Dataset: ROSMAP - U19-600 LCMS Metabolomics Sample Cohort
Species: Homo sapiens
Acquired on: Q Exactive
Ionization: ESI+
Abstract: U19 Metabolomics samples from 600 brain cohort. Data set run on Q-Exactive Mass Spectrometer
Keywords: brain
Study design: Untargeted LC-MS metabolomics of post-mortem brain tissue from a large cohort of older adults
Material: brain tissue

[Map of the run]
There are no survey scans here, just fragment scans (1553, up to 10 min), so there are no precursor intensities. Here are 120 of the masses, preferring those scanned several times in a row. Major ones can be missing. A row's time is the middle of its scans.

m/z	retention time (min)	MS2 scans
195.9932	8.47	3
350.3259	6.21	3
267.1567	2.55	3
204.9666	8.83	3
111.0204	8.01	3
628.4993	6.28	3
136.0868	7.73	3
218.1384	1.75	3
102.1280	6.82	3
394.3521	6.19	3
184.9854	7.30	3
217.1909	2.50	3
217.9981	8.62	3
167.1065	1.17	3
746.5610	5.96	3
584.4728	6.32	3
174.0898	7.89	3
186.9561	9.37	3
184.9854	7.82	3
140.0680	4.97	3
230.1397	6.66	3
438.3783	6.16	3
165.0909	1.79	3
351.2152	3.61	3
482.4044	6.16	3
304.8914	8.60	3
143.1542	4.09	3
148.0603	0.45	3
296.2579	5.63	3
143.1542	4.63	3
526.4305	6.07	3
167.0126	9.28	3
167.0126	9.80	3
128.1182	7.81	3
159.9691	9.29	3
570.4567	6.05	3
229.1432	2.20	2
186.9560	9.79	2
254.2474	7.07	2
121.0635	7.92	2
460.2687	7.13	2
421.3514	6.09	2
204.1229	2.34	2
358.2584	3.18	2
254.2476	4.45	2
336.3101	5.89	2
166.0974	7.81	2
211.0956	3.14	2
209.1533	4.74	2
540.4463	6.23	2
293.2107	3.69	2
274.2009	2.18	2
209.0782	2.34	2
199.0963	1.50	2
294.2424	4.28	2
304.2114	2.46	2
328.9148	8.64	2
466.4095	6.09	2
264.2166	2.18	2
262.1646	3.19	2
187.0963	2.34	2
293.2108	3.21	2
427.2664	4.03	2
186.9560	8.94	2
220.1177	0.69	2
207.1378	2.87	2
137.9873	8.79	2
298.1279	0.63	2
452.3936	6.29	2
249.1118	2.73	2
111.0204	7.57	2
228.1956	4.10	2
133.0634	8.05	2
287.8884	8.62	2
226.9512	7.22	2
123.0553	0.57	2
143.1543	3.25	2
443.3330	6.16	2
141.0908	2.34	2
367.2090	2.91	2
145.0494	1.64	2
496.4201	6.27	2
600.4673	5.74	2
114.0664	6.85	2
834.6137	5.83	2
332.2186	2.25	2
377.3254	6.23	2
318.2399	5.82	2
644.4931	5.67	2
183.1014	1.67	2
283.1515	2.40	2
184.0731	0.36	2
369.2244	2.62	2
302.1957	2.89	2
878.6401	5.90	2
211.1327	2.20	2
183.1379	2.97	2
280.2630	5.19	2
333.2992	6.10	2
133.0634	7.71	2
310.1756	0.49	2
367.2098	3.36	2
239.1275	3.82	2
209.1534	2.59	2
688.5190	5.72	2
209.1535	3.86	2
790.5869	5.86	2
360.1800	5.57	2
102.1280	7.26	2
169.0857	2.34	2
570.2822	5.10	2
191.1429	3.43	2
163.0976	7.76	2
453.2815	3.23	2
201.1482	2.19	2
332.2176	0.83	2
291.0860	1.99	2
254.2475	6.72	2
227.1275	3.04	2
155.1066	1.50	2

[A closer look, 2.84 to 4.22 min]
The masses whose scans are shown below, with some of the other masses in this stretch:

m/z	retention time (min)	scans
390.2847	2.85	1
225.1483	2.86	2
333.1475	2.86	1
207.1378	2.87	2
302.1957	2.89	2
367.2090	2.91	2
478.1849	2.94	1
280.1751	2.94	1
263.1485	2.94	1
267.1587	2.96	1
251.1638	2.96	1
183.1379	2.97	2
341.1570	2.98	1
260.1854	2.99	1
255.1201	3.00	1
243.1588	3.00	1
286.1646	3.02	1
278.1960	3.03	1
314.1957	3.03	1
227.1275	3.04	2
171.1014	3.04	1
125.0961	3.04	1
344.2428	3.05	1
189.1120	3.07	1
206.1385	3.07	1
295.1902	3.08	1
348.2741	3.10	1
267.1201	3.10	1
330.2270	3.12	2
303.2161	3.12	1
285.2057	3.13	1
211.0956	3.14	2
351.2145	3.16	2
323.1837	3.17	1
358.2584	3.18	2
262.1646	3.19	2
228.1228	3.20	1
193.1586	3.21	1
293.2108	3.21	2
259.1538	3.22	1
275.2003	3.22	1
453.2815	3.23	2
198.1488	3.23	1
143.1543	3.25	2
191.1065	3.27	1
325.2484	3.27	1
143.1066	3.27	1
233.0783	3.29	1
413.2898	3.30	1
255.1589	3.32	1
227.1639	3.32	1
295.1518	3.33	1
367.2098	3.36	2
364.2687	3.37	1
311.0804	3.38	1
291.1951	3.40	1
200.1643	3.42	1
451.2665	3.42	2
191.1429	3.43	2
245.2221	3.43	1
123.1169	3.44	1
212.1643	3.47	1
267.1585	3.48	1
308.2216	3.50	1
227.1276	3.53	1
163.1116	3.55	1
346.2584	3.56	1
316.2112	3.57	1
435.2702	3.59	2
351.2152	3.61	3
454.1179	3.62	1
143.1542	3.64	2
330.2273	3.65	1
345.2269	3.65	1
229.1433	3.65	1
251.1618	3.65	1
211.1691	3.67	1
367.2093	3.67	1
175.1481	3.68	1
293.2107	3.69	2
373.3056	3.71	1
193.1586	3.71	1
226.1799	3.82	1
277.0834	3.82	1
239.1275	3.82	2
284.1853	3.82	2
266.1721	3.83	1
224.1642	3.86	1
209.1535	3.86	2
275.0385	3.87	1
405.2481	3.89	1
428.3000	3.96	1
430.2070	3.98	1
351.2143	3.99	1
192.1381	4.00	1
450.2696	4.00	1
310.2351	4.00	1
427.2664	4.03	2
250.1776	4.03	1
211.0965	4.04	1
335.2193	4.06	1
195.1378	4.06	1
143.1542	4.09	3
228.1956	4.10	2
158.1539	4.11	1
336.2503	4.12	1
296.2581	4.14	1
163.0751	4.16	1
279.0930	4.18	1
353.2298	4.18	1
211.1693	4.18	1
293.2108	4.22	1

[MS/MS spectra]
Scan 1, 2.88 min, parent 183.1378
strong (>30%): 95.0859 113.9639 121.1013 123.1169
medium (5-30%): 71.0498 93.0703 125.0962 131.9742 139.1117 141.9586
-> C11H19O2+; most likely C11H18O2 as [M+H]+. No structure assigned.
Peak formulas, by exact mass:
- 139.1117 C9H15O+
- 125.0962 C8H13O+
- 123.1169 C9H15+
- 121.1013 C9H13+
- 95.0859 C7H11+
- 93.0703 C7H9+
- 71.0498 C4H7O+
Ranked candidates for C11H18O2 [M+H]+:
- 6-(3-hexenyl)tetrahydro-2H-pyran-2-one, CCC=CCCC1CCCC(=O)O1 0.08
- Nonadien-1-yl acetate, CCC=CCC=CCCOC(C)=O 0.03
- other 0.89

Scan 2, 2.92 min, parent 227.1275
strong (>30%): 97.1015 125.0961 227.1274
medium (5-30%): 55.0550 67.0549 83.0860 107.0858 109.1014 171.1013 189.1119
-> The ion is C12H19O4+. Possibly formed in the source.
Peak formulas, by exact mass:
- 227.1274 C12H19O4+ (precursor)
- 189.1119 C9H17O4+
- 171.1013 C9H15O3+
- 125.0961 C8H13O+
- 109.1014 C8H13+
- 107.0858 C8H11+
- 97.1015 C7H13+
- 83.0860 C6H11+
- 67.0549 C5H7+
- 55.0550 C4H7+

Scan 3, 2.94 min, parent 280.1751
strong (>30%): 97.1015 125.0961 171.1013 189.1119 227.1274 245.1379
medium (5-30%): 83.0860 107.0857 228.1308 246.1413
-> C12H26NO6+; most likely C12H22O6 as [M+NH4]+. No structure assigned.
Peak formulas, by exact mass:
- 245.1379 C12H21O5+
- 227.1274 C12H19O4+
- 189.1119 C9H17O4+
- 171.1013 C9H15O3+
- 125.0961 C8H13O+
- 107.0857 C8H11+
- 97.1015 C7H13+
- 83.0860 C6H11+

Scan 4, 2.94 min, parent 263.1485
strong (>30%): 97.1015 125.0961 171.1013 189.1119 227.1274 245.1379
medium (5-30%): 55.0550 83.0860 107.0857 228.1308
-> Appears at about the same time as scan 3, and the two masses fit one molecule, C12H22O6, as [M+NH4]+ there and [M+H]+ here. Likely the lipid MG 9:1;O2 (C12H22O6, [M+H]+).
Peak formulas, by exact mass:
- 245.1379 C12H21O5+
- 227.1274 C12H19O4+
- 189.1119 C9H17O4+
- 171.1013 C9H15O3+
- 125.0961 C8H13O+
- 107.0857 C8H11+
- 97.1015 C7H13+
- 83.0860 C6H11+
- 55.0550 C4H7+

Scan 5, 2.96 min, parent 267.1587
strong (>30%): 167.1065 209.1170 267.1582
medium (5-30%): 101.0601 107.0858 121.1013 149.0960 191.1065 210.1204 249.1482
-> The ion is C15H23O4+.
Peak formulas, by exact mass:
- 267.1582 C15H23O4+ (precursor)
- 249.1482 C15H21O3+
- 209.1170 C12H17O3+
- 191.1065 C12H15O2+
- 167.1065 C10H15O2+
- 149.0960 C10H13O+
- 121.1013 C9H13+
- 107.0858 C8H11+
- 101.0601 C5H9O2+

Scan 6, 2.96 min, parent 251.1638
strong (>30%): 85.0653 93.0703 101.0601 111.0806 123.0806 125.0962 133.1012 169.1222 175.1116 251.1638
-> The ion is C15H23O3+.
Peak formulas, by exact mass:
- 251.1638 C15H23O3+ (precursor)
- 175.1116 C12H15O+
- 169.1222 C10H17O2+
- 133.1012 C10H13+
- 125.0962 C8H13O+
- 123.0806 C8H11O+
- 111.0806 C7H11O+
- 101.0601 C5H9O2+
- 93.0703 C7H9+
- 85.0653 C5H9O+

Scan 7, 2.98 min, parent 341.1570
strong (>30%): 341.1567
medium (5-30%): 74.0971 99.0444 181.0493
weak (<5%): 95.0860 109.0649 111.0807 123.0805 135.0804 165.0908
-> C15H26NaO7+; most likely C15H26O7 as [M+Na]+. No structure assigned. Another ion of the same compound would help confirm this.
Peak formulas, by exact mass:
- 341.1567 C15H26NaO7+ (precursor)
- 181.0493 C9H9O4+
- 165.0908 C10H13O2+
- 135.0804 C9H11O+
- 123.0805 C8H11O+
- 111.0807 C7H11O+
- 109.0649 C7H9O+
- 99.0444 C5H7O2+
- 95.0860 C7H11+

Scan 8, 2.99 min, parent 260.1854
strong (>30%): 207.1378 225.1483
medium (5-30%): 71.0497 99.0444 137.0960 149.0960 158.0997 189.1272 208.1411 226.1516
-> C13H26NO4+; most likely C13H22O4 as [M+NH4]+. No structure assigned.
Peak formulas, by exact mass:
- 225.1483 C13H21O3+
- 207.1378 C13H19O2+
- 189.1272 C13H17O+
- 149.0960 C10H13O+
- 137.0960 C9H13O+
- 99.0444 C5H7O2+
- 71.0497 C4H7O+

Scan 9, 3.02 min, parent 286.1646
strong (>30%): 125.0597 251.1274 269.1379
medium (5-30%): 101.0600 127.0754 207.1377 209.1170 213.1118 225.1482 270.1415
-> C14H24NO5+; most likely C14H20O5 as [M+NH4]+. No structure assigned.
Peak formulas, by exact mass:
- 269.1379 C14H21O5+
- 251.1274 C14H19O4+
- 225.1482 C13H21O3+
- 213.1118 C11H17O4+
- 209.1170 C12H17O3+
- 207.1377 C13H19O2+
- 127.0754 C7H11O2+
- 125.0597 C7H9O2+
- 101.0600 C5H9O2+

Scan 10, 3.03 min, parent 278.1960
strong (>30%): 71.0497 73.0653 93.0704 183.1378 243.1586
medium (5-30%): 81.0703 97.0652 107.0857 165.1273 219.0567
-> C13H28NO5+; most likely C13H24O5 as [M+NH4]+. No structure assigned.
Peak formulas, by exact mass:
- 243.1586 C13H23O4+
- 183.1378 C11H19O2+
- 165.1273 C11H17O+
- 107.0857 C8H11+
- 97.0652 C6H9O+
- 93.0704 C7H9+
- 81.0703 C6H9+
- 73.0653 C4H9O+
- 71.0497 C4H7O+

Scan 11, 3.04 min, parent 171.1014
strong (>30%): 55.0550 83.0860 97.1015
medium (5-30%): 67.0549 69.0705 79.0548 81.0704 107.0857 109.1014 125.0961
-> The ion is C9H15O3+.
Peak formulas, by exact mass:
- 125.0961 C8H13O+
- 109.1014 C8H13+
- 107.0857 C8H11+
- 97.1015 C7H13+
- 83.0860 C6H11+
- 81.0704 C6H9+
- 79.0548 C6H7+
- 69.0705 C5H9+
- 67.0549 C5H7+
- 55.0550 C4H7+

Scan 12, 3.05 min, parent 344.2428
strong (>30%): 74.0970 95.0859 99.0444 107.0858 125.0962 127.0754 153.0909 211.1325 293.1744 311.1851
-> The ion is C18H34NO5+.
Peak formulas, by exact mass:
- 211.1325 C12H19O3+
- 153.0909 C9H13O2+
- 127.0754 C7H11O2+
- 125.0962 C8H13O+
- 107.0858 C8H11+
- 99.0444 C5H7O2+
- 95.0859 C7H11+

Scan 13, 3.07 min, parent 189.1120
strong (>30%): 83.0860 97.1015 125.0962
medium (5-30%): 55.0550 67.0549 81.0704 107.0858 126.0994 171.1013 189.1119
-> Neutral formula C9H16O4 ([M+H]+); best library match Azelaic acid, SMILES O=C(O)CCCCCCCC(=O)O. Shorthand FA 9:1;O2. No standard was run, so an isomer is possible.
Peak formulas, by exact mass:
- 189.1119 C9H17O4+ (precursor)
- 171.1013 C9H15O3+
- 125.0962 C8H13O+
- 107.0858 C8H11+
- 97.1015 C7H13+
- 83.0860 C6H11+
- 81.0704 C6H9+
- 67.0549 C5H7+
- 55.0550 C4H7+

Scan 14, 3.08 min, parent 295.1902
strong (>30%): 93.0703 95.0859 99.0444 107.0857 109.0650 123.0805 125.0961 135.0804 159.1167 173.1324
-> C17H27O4+; most likely C17H26O4 as [M+H]+. No structure assigned.
Peak formulas, by exact mass:
- 173.1324 C13H17+
- 159.1167 C12H15+
- 135.0804 C9H11O+
- 125.0961 C8H13O+
- 123.0805 C8H11O+
- 109.0650 C7H9O+
- 107.0857 C8H11+
- 99.0444 C5H7O2+
- 95.0859 C7H11+
- 93.0703 C7H9+

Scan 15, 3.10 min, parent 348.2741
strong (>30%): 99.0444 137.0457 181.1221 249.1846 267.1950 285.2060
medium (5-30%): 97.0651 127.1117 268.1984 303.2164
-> C18H38NO5+; most likely C18H34O5 as [M+NH4]+. No structure assigned.
Peak formulas, by exact mass:
- 303.2164 C16H31O5+
- 285.2060 C16H29O4+
- 267.1950 C16H27O3+
- 249.1846 C16H25O2+
- 181.1221 C11H17O2+
- 127.1117 C8H15O+
- 99.0444 C5H7O2+
- 97.0651 C6H9O+

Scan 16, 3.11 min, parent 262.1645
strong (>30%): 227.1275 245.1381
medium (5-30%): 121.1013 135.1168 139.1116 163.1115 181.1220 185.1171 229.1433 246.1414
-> The ion is C12H24NO5+.
Peak formulas, by exact mass:
- 245.1381 C12H21O5+
- 227.1275 C12H19O4+
- 185.1171 C10H17O3+
- 181.1220 C11H17O2+
- 163.1115 C11H15O+
- 139.1116 C9H15O+
- 135.1168 C10H15+
- 121.1013 C9H13+

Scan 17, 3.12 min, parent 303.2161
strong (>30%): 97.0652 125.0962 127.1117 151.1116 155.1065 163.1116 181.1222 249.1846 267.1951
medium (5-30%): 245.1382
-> C16H31O5+; most likely C16H30O5 as [M+H]+. No structure assigned.
Peak formulas, by exact mass:
- 267.1951 C16H27O3+
- 249.1846 C16H25O2+
- 245.1382 C12H21O5+
- 163.1116 C11H15O+
- 155.1065 C9H15O2+
- 151.1116 C10H15O+
- 127.1117 C8H15O+
- 125.0962 C8H13O+
- 97.0652 C6H9O+

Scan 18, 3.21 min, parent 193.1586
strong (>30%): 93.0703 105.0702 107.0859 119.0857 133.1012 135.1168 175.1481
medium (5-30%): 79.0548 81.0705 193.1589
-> The ion is C13H21O+.
Peak formulas, by exact mass:
- 193.1589 C13H21O+ (precursor)
- 175.1481 C13H19+
- 135.1168 C10H15+
- 133.1012 C10H13+
- 119.0857 C9H11+
- 107.0859 C8H11+
- 105.0702 C8H9+
- 93.0703 C7H9+
- 81.0705 C6H9+
- 79.0548 C6H7+

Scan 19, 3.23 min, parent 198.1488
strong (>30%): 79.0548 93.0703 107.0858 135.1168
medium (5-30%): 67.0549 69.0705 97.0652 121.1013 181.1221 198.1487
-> Tentative composition C11H20NO2+.
Peak formulas, by exact mass:
- 198.1487 C11H20NO2+ (precursor)
- 181.1221 C11H17O2+
- 135.1168 C10H15+
- 121.1013 C9H13+
- 107.0858 C8H11+
- 97.0652 C6H9O+
- 93.0703 C7H9+
- 79.0548 C6H7+
- 69.0705 C5H9+
- 67.0549 C5H7+

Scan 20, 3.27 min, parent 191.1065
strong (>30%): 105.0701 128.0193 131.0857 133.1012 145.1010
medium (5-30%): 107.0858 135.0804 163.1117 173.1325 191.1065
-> The ion is C12H15O2+.
Peak formulas, by exact mass:
- 191.1065 C12H15O2+ (precursor)
- 163.1117 C11H15O+
- 145.1010 C11H13+
- 135.0804 C9H11O+
- 133.1012 C10H13+
- 131.0857 C10H11+
- 107.0858 C8H11+
- 105.0701 C8H9+

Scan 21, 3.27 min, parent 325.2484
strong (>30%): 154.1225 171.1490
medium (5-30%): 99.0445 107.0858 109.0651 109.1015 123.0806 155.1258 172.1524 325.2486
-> C18H33N2O3+; most likely C18H32N2O3 as [M+H]+. No structure assigned.
Peak formulas, by exact mass:
- 325.2486 C18H33N2O3+ (precursor)
- 171.1490 C9H19N2O+
- 154.1225 C9H16NO+
- 123.0806 C8H11O+
- 109.1015 C8H13+
- 109.0651 C7H9O+
- 107.0858 C8H11+
- 99.0445 C5H7O2+

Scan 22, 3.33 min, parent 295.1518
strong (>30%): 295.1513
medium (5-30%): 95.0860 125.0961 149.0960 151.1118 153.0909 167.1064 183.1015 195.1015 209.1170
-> Tentative composition C14H24NaO5+. Another ion of the same compound would help confirm this.
Peak formulas, by exact mass:
- 295.1513 C14H24NaO5+ (precursor)
- 209.1170 C12H17O3+
- 195.1015 C11H15O3+
- 183.1015 C10H15O3+
- 167.1064 C10H15O2+
- 153.0909 C9H13O2+
- 151.1118 C10H15O+
- 149.0960 C10H13O+
- 125.0961 C8H13O+
- 95.0860 C7H11+

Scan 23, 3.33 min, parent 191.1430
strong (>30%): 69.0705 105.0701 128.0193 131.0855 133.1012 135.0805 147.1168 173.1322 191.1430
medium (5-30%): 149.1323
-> The ion is C13H19O+.
Peak formulas, by exact mass:
- 191.1430 C13H19O+ (precursor)
- 173.1322 C13H17+
- 149.1323 C11H17+
- 147.1168 C11H15+
- 135.0805 C9H11O+
- 133.1012 C10H13+
- 131.0855 C10H11+
- 105.0701 C8H9+
- 69.0705 C5H9+

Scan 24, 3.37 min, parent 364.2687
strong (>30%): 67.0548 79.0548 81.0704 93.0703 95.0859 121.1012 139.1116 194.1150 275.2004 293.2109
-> C18H38NO6+; most likely C18H34O6 as [M+NH4]+. No structure assigned.
Peak formulas, by exact mass:
- 293.2109 C18H29O3+
- 275.2004 C18H27O2+
- 139.1116 C9H15O+
- 121.1012 C9H13+
- 95.0859 C7H11+
- 93.0703 C7H9+
- 81.0704 C6H9+
- 79.0548 C6H7+
- 67.0548 C5H7+

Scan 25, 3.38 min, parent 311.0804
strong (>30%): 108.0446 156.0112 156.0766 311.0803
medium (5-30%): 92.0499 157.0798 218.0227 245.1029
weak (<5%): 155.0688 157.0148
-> Putatively Sulfadimethoxine (C12H14N4O4S, [M+H]+): COc1cc(NS(=O)(=O)c2ccc(N)cc2)nc(OC)n1 Ambiguous: Sulfadoxine (COc1ncnc(NS(=O)(=O)c2ccc(N)cc2)c1OC) fits too.
Peak formulas, by exact mass:
- 311.0803 C12H15N4O4S+ (precursor)
- 245.1029 C12H13N4O2+
- 218.0227 C6H8N3O4S+
- 156.0766 C6H10N3O2+
- 156.0112 C6H6NO2S+
- 108.0446 C6H6NO+
- 92.0499 C6H6N+

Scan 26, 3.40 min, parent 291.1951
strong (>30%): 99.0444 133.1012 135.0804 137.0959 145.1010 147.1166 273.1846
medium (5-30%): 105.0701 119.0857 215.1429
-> C18H27O3+; most likely C18H26O3 as [M+H]+. No structure assigned.
Peak formulas, by exact mass:
- 273.1846 C18H25O2+
- 215.1429 C15H19O+
- 147.1166 C11H15+
- 145.1010 C11H13+
- 137.0959 C9H13O+
- 135.0804 C9H11O+
- 133.1012 C10H13+
- 119.0857 C9H11+
- 105.0701 C8H9+
- 99.0444 C5H7O2+

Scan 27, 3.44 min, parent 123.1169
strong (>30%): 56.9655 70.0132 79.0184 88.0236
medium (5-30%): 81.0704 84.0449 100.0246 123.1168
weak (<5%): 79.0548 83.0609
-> Tentative composition C9H15+. Possibly formed in the source. Much of the strong signal is not assigned to this ion.

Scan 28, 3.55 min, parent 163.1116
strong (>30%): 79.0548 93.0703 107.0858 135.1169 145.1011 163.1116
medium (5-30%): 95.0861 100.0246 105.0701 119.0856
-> The ion is C11H15O+.
Peak formulas, by exact mass:
- 163.1116 C11H15O+ (precursor)
- 145.1011 C11H13+
- 135.1169 C10H15+
- 119.0856 C9H11+
- 107.0858 C8H11+
- 105.0701 C8H9+
- 95.0861 C7H11+
- 93.0703 C7H9+
- 79.0548 C6H7+

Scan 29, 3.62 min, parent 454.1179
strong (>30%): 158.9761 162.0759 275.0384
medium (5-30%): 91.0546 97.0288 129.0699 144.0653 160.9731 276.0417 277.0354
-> C22H26Cl2NO5+; most likely C22H25Cl2NO5 as [M+H]+. No structure assigned.
Peak formulas, by exact mass:
- 275.0384 C16H13Cl2+
- 162.0759 C6H12NO4+
- 158.9761 C7H5Cl2+
- 144.0653 C6H10NO3+
- 129.0699 C10H9+
- 97.0288 C5H5O2+
- 91.0546 C7H7+
Ranked candidates for C22H25Cl2NO5 [M+H]+:
- OCC1OC(NC2CCC(c3ccc(Cl)c(Cl)c3)c3ccccc32)C(O)C(O)C1O 0.11
- O=C(CNC1CCC(c2ccc(Cl)c(Cl)c2)c2ccccc21)C(O)C(O)C(O)CO (in silico) 0.04
- other 0.85

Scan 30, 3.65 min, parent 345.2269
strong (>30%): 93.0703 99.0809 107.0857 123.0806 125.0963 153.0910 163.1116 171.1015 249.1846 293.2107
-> The ion is C18H33O6+.
Peak formulas, by exact mass:
- 249.1846 C16H25O2+
- 171.1015 C9H15O3+
- 163.1116 C11H15O+
- 153.0910 C9H13O2+
- 125.0963 C8H13O+
- 123.0806 C8H11O+
- 107.0857 C8H11+
- 99.0809 C6H11O+
- 93.0703 C7H9+

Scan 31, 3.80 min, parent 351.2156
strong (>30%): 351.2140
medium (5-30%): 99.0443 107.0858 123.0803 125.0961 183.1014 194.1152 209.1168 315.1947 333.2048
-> Mass differences fit H2O to 333.2048, 2 H2O to 315.1947. Small ions: 125.0961 C8H13O+, 123.0803 C8H11O+, 107.0858 C8H11+, 99.0443 C5H7O2+. No formula scored well. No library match.

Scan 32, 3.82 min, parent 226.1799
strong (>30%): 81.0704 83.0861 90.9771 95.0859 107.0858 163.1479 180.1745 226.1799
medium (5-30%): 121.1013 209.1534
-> Tentative composition C13H24NO2+.
Peak formulas, by exact mass:
- 226.1799 C13H24NO2+ (precursor)
- 209.1534 C13H21O2+
- 180.1745 C12H22N+
- 163.1479 C12H19+
- 121.1013 C9H13+
- 107.0858 C8H11+
- 95.0859 C7H11+
- 83.0861 C6H11+
- 81.0704 C6H9+

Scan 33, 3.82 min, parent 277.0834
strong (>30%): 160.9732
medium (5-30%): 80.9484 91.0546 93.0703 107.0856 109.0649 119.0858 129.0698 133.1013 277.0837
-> Tentative composition C13H18KO4+. Another ion of the same compound would help confirm this.

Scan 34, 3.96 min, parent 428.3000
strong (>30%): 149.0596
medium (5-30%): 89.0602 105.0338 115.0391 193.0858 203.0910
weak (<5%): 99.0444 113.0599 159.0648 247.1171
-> C23H42NO6+; most likely C23H38O6 as [M+NH4]+. No structure assigned.
Peak formulas, by exact mass:
- 247.1171 C11H19O6+
- 203.0910 C9H15O5+
- 193.0858 C11H13O3+
- 149.0596 C9H9O2+
- 115.0391 C5H7O3+
- 113.0599 C6H9O2+
- 105.0338 C7H5O+
Ranked candidates for C23H38O6 [M+NH4]+:
- 2-[2-[2-(2-octoxyethoxy)ethoxy]ethoxy]ethyl benzoate, CCCCCCCCOCCOCCOCCOCCOC(=O)c1ccccc1 (in silico) 0.21
- CC(C)(C)c1cc(CCC(=O)OCCOCCOCCO)cc(C(C)(C)C)c1O 0.03
- other 0.76

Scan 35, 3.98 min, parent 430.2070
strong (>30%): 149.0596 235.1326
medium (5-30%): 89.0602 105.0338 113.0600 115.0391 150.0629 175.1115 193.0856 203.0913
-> C20H32NO9+; most likely C20H28O9 as [M+NH4]+. No structure assigned.
Peak formulas, by exact mass:
- 235.1326 C14H19O3+
- 203.0913 C9H15O5+
- 193.0856 C11H13O3+
- 175.1115 C12H15O+
- 149.0596 C9H9O2+
- 115.0391 C5H7O3+
- 113.0600 C6H9O2+
- 105.0338 C7H5O+
- 89.0602 C4H9O2+
Ranked candidates for C20H28O9 [M+NH4]+:
- O=C(CCCC(=O)OCCOCCOC(=O)c1ccccc1)OCCOCCO (in silico) 0.12
- other 0.88

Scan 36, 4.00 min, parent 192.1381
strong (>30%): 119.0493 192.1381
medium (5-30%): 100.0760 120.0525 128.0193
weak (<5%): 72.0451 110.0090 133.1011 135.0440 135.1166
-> The ion is C12H18NO+.
Peak formulas, by exact mass:
- 192.1381 C12H18NO+ (precursor)
- 119.0493 C8H7O+
- 100.0760 C5H10NO+

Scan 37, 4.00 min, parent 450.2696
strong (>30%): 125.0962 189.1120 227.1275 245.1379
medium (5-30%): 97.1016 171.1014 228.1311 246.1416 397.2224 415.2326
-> Tentative composition C21H40NO9+.
Peak formulas, by exact mass:
- 415.2326 C21H35O8+
- 397.2224 C21H33O7+
- 245.1379 C12H21O5+
- 227.1275 C12H19O4+
- 189.1120 C9H17O4+
- 171.1014 C9H15O3+
- 125.0962 C8H13O+
- 97.1016 C7H13+

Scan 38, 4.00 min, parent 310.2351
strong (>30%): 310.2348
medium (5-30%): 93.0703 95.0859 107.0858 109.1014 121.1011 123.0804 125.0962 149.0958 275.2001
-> The ion is C16H33NNaO3+. Another ion of the same compound would help confirm this.
Peak formulas, by exact mass:
- 310.2348 C16H33NNaO3+ (precursor)
- 149.0958 C10H13O+
- 125.0962 C8H13O+
- 123.0804 C8H11O+
- 121.1011 C9H13+
- 109.1014 C8H13+
- 107.0858 C8H11+
- 95.0859 C7H11+
- 93.0703 C7H9+

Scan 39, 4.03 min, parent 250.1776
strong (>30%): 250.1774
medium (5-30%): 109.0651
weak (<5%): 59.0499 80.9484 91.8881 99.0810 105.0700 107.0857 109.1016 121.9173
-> The ion is C13H25NNaO2+. Another ion of the same compound would help confirm this.
Peak formulas, by exact mass:
- 250.1774 C13H25NNaO2+ (precursor)
- 109.1016 C8H13+
- 109.0651 C7H9O+
- 107.0857 C8H11+
- 105.0700 C8H9+
- 99.0810 C6H11O+
- 59.0499 C3H7O+

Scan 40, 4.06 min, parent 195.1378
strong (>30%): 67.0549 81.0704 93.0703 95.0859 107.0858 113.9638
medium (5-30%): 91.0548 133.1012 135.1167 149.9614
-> The ion is C12H19O2+.
Peak formulas, by exact mass:
- 135.1167 C10H15+
- 133.1012 C10H13+
- 107.0858 C8H11+
- 95.0859 C7H11+
- 93.0703 C7H9+
- 91.0548 C7H7+
- 81.0704 C6H9+
- 67.0549 C5H7+

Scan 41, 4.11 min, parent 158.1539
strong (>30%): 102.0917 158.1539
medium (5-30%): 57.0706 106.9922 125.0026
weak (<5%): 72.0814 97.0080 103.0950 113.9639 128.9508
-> The ion is C9H20NO+.
Peak formulas, by exact mass:
- 158.1539 C9H20NO+ (precursor)
- 102.0917 C5H12NO+
- 72.0814 C4H10N+
- 57.0706 C4H9+

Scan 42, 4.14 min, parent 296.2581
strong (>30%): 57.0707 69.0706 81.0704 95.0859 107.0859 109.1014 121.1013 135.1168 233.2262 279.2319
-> The ion is C18H34NO2+.
Peak formulas, by exact mass:
- 279.2319 C18H31O2+
- 233.2262 C17H29+
- 135.1168 C10H15+
- 121.1013 C9H13+
- 109.1014 C8H13+
- 107.0859 C8H11+
- 95.0859 C7H11+
- 81.0704 C6H9+
- 69.0706 C5H9+
- 57.0707 C4H9+

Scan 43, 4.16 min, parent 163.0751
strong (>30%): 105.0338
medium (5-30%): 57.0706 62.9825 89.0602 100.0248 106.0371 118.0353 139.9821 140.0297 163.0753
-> The ion is C10H11O2+.
Peak formulas, by exact mass:
- 163.0753 C10H11O2+ (precursor)
- 105.0338 C7H5O+

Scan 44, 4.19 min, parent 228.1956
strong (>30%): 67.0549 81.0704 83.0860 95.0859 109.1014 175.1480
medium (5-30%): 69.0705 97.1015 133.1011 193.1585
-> The ion is C13H26NO2+. Likely class: Fatty Acyls.
Peak formulas, by exact mass:
- 193.1585 C13H21O+
- 175.1480 C13H19+
- 133.1011 C10H13+
- 109.1014 C8H13+
- 97.1015 C7H13+
- 95.0859 C7H11+
- 83.0860 C6H11+
- 81.0704 C6H9+
- 69.0705 C5H9+
- 67.0549 C5H7+

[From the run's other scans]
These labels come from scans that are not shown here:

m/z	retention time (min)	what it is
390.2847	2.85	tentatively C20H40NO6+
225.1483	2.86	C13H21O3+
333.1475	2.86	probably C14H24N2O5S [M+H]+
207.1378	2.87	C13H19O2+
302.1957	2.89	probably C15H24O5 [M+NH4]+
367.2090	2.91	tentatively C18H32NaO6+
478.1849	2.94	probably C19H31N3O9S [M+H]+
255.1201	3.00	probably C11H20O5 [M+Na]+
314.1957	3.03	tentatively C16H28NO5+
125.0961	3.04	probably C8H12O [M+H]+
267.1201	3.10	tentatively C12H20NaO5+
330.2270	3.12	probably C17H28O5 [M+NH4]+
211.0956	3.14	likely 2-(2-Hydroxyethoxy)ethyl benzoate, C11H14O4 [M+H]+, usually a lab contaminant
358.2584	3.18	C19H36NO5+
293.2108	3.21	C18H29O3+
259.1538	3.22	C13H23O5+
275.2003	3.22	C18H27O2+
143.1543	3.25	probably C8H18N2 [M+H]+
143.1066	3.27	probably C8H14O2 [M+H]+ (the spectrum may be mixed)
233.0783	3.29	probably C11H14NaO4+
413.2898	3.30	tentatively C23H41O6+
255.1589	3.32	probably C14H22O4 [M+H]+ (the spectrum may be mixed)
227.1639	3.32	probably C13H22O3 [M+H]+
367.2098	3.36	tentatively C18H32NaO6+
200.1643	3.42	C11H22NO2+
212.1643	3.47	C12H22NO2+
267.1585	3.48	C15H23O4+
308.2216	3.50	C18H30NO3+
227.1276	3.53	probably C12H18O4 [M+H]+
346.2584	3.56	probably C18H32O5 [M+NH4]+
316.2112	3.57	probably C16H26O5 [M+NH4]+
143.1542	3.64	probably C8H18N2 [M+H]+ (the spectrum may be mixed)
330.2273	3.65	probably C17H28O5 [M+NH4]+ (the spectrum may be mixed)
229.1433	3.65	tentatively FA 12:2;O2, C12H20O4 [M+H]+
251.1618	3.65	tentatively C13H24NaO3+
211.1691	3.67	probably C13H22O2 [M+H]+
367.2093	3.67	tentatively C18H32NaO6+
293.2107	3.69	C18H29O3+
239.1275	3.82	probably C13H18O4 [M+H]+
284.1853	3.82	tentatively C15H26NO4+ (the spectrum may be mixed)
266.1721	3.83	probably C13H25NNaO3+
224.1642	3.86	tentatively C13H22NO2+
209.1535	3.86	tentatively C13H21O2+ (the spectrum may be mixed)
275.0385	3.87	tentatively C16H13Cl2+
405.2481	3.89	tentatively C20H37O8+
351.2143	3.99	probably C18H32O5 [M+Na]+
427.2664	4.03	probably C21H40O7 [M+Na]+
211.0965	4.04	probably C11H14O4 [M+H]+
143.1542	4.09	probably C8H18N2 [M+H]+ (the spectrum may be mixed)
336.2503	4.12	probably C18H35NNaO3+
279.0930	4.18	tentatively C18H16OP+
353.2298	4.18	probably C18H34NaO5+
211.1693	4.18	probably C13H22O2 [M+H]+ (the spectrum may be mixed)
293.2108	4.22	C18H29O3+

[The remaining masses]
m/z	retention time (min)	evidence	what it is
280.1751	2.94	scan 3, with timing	probably [M+NH4]+ of the molecule that gives 263.1485 (likely MG 9:1;O2)
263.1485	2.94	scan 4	likely MG 9:1;O2, C12H22O6 [M+H]+
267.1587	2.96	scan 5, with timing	probably [M+H-H2O]+ of the molecule that gives 302.1957 (C15H24O5)
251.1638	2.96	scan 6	C15H23O3+
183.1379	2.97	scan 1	probably C11H18O2 [M+H]+
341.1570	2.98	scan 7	probably C15H26O7 [M+Na]+
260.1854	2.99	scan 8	probably C13H22O4 [M+NH4]+
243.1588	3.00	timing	probably [M+H-H2O]+ of the molecule that gives 278.1960 (C13H24O5)
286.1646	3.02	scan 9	probably C14H20O5 [M+NH4]+
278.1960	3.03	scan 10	probably C13H24O5 [M+NH4]+
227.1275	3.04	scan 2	C12H19O4+
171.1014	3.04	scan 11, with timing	probably [M+H-H2O]+ of the molecule that gives 189.1120 (putatively Azelaic acid)
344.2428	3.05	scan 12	C18H34NO5+
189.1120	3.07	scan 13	putatively Azelaic acid, C9H16O4 [M+H]+
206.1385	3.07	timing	probably [M+NH4]+ of the molecule that gives 189.1120 (putatively Azelaic acid)
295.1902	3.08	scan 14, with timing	probably [M+H-H2O]+ of the molecule that gives 330.2270 (C17H28O5)
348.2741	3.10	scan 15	probably C18H34O5 [M+NH4]+
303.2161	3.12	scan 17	probably C16H30O5 [M+H]+
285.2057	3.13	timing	probably [M+H-H2O]+ of the molecule that gives 303.2161 (C16H30O5)
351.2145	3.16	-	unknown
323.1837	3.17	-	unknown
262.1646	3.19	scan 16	C12H24NO5+
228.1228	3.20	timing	probably [M+NH4]+ of the molecule that gives 211.0956 (likely 2-(2-Hydroxyethoxy)ethyl benzoate), usually a lab contaminant
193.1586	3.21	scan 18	C13H21O+
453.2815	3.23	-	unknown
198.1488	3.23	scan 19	tentatively C11H20NO2+
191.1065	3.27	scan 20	C12H15O2+
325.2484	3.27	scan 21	probably C18H32N2O3 [M+H]+
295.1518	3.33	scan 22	tentatively C14H24NaO5+
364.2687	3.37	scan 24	probably C18H34O6 [M+NH4]+
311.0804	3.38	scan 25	putatively Sulfadimethoxine or an isomer, C12H14N4O4S [M+H]+, often an added standard
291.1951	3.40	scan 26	probably C18H26O3 [M+H]+
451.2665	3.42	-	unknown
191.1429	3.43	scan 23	C13H19O+
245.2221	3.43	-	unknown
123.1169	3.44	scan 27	tentatively C9H15+ (the spectrum may be mixed)
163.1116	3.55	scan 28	C11H15O+
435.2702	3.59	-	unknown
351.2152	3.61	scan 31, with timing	probably [M+Na]+ of the molecule that gives 346.2584 (C18H32O5)
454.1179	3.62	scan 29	probably C22H25Cl2NO5 [M+H]+
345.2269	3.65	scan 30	C18H33O6+
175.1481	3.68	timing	probably [M+H-2H2O]+ of the molecule that gives 211.1691 (C13H22O2)
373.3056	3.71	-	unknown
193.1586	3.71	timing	probably [M+H-H2O]+ of the molecule that gives 211.1691 (C13H22O2)
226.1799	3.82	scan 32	tentatively C13H24NO2+
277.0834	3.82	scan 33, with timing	probably [M+K]+ of the molecule that gives 239.1275 (C13H18O4)
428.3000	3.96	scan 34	probably C23H38O6 [M+NH4]+
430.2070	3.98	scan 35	probably C20H28O9 [M+NH4]+
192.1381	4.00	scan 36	C12H18NO+
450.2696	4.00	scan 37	tentatively C21H40NO9+
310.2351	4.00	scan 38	probably C16H33NNaO3+
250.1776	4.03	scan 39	probably C13H25NNaO2+
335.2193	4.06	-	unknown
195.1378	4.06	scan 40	C12H19O2+
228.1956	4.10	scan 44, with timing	probably [M+NH4]+ of the molecule that gives 211.1693 (C13H22O2)
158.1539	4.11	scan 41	C9H20NO+
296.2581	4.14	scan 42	C18H34NO2+
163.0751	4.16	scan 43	C10H11O2+

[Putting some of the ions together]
- At 2.89 min, 2 masses probably come from one molecule, C15H24O5: 302.1957 [M+NH4]+ and 267.1587 [M+H-H2O]+.
- At 2.94 min, 2 masses probably come from one molecule, likely MG 9:1;O2 (C12H22O6): 263.1485 [M+H]+ and 280.1751 [M+NH4]+.
- At 3.03 min, 2 masses probably come from one molecule, C13H24O5: 278.1960 [M+NH4]+ and 243.1588 [M+H-H2O]+.
- At 3.07 min, 3 masses probably come from one molecule, putatively Azelaic acid (C9H16O4): 189.1120 [M+H]+, 206.1385 [M+NH4]+ and 171.1014 [M+H-H2O]+.
- At 3.12 min, 2 masses probably come from one molecule, C17H28O5: 330.2270 [M+NH4]+ and 295.1902 [M+H-H2O]+.
- At 3.12 min, 2 masses probably come from one molecule, C16H30O5: 303.2161 [M+H]+ and 285.2057 [M+H-H2O]+.
- At 3.14 min, 2 masses probably come from one molecule, likely 2-(2-Hydroxyethoxy)ethyl benzoate (C11H14O4), usually a lab contaminant: 211.0956 [M+H]+ and 228.1228 [M+NH4]+.
- At 3.56 min, 2 masses probably come from one molecule, C18H32O5: 346.2584 [M+NH4]+ and 351.2152 [M+Na]+.
- At 3.67 min, 3 masses probably come from one molecule, C13H22O2: 211.1691 [M+H]+, 193.1586 [M+H-H2O]+ and 175.1481 [M+H-2H2O]+.
- At 3.82 min, 2 masses probably come from one molecule, C13H18O4: 239.1275 [M+H]+ and 277.0834 [M+K]+.
- At 4.18 min, 2 masses probably come from one molecule, C13H22O2: 211.1693 [M+H]+ and 228.1956 [M+NH4]+.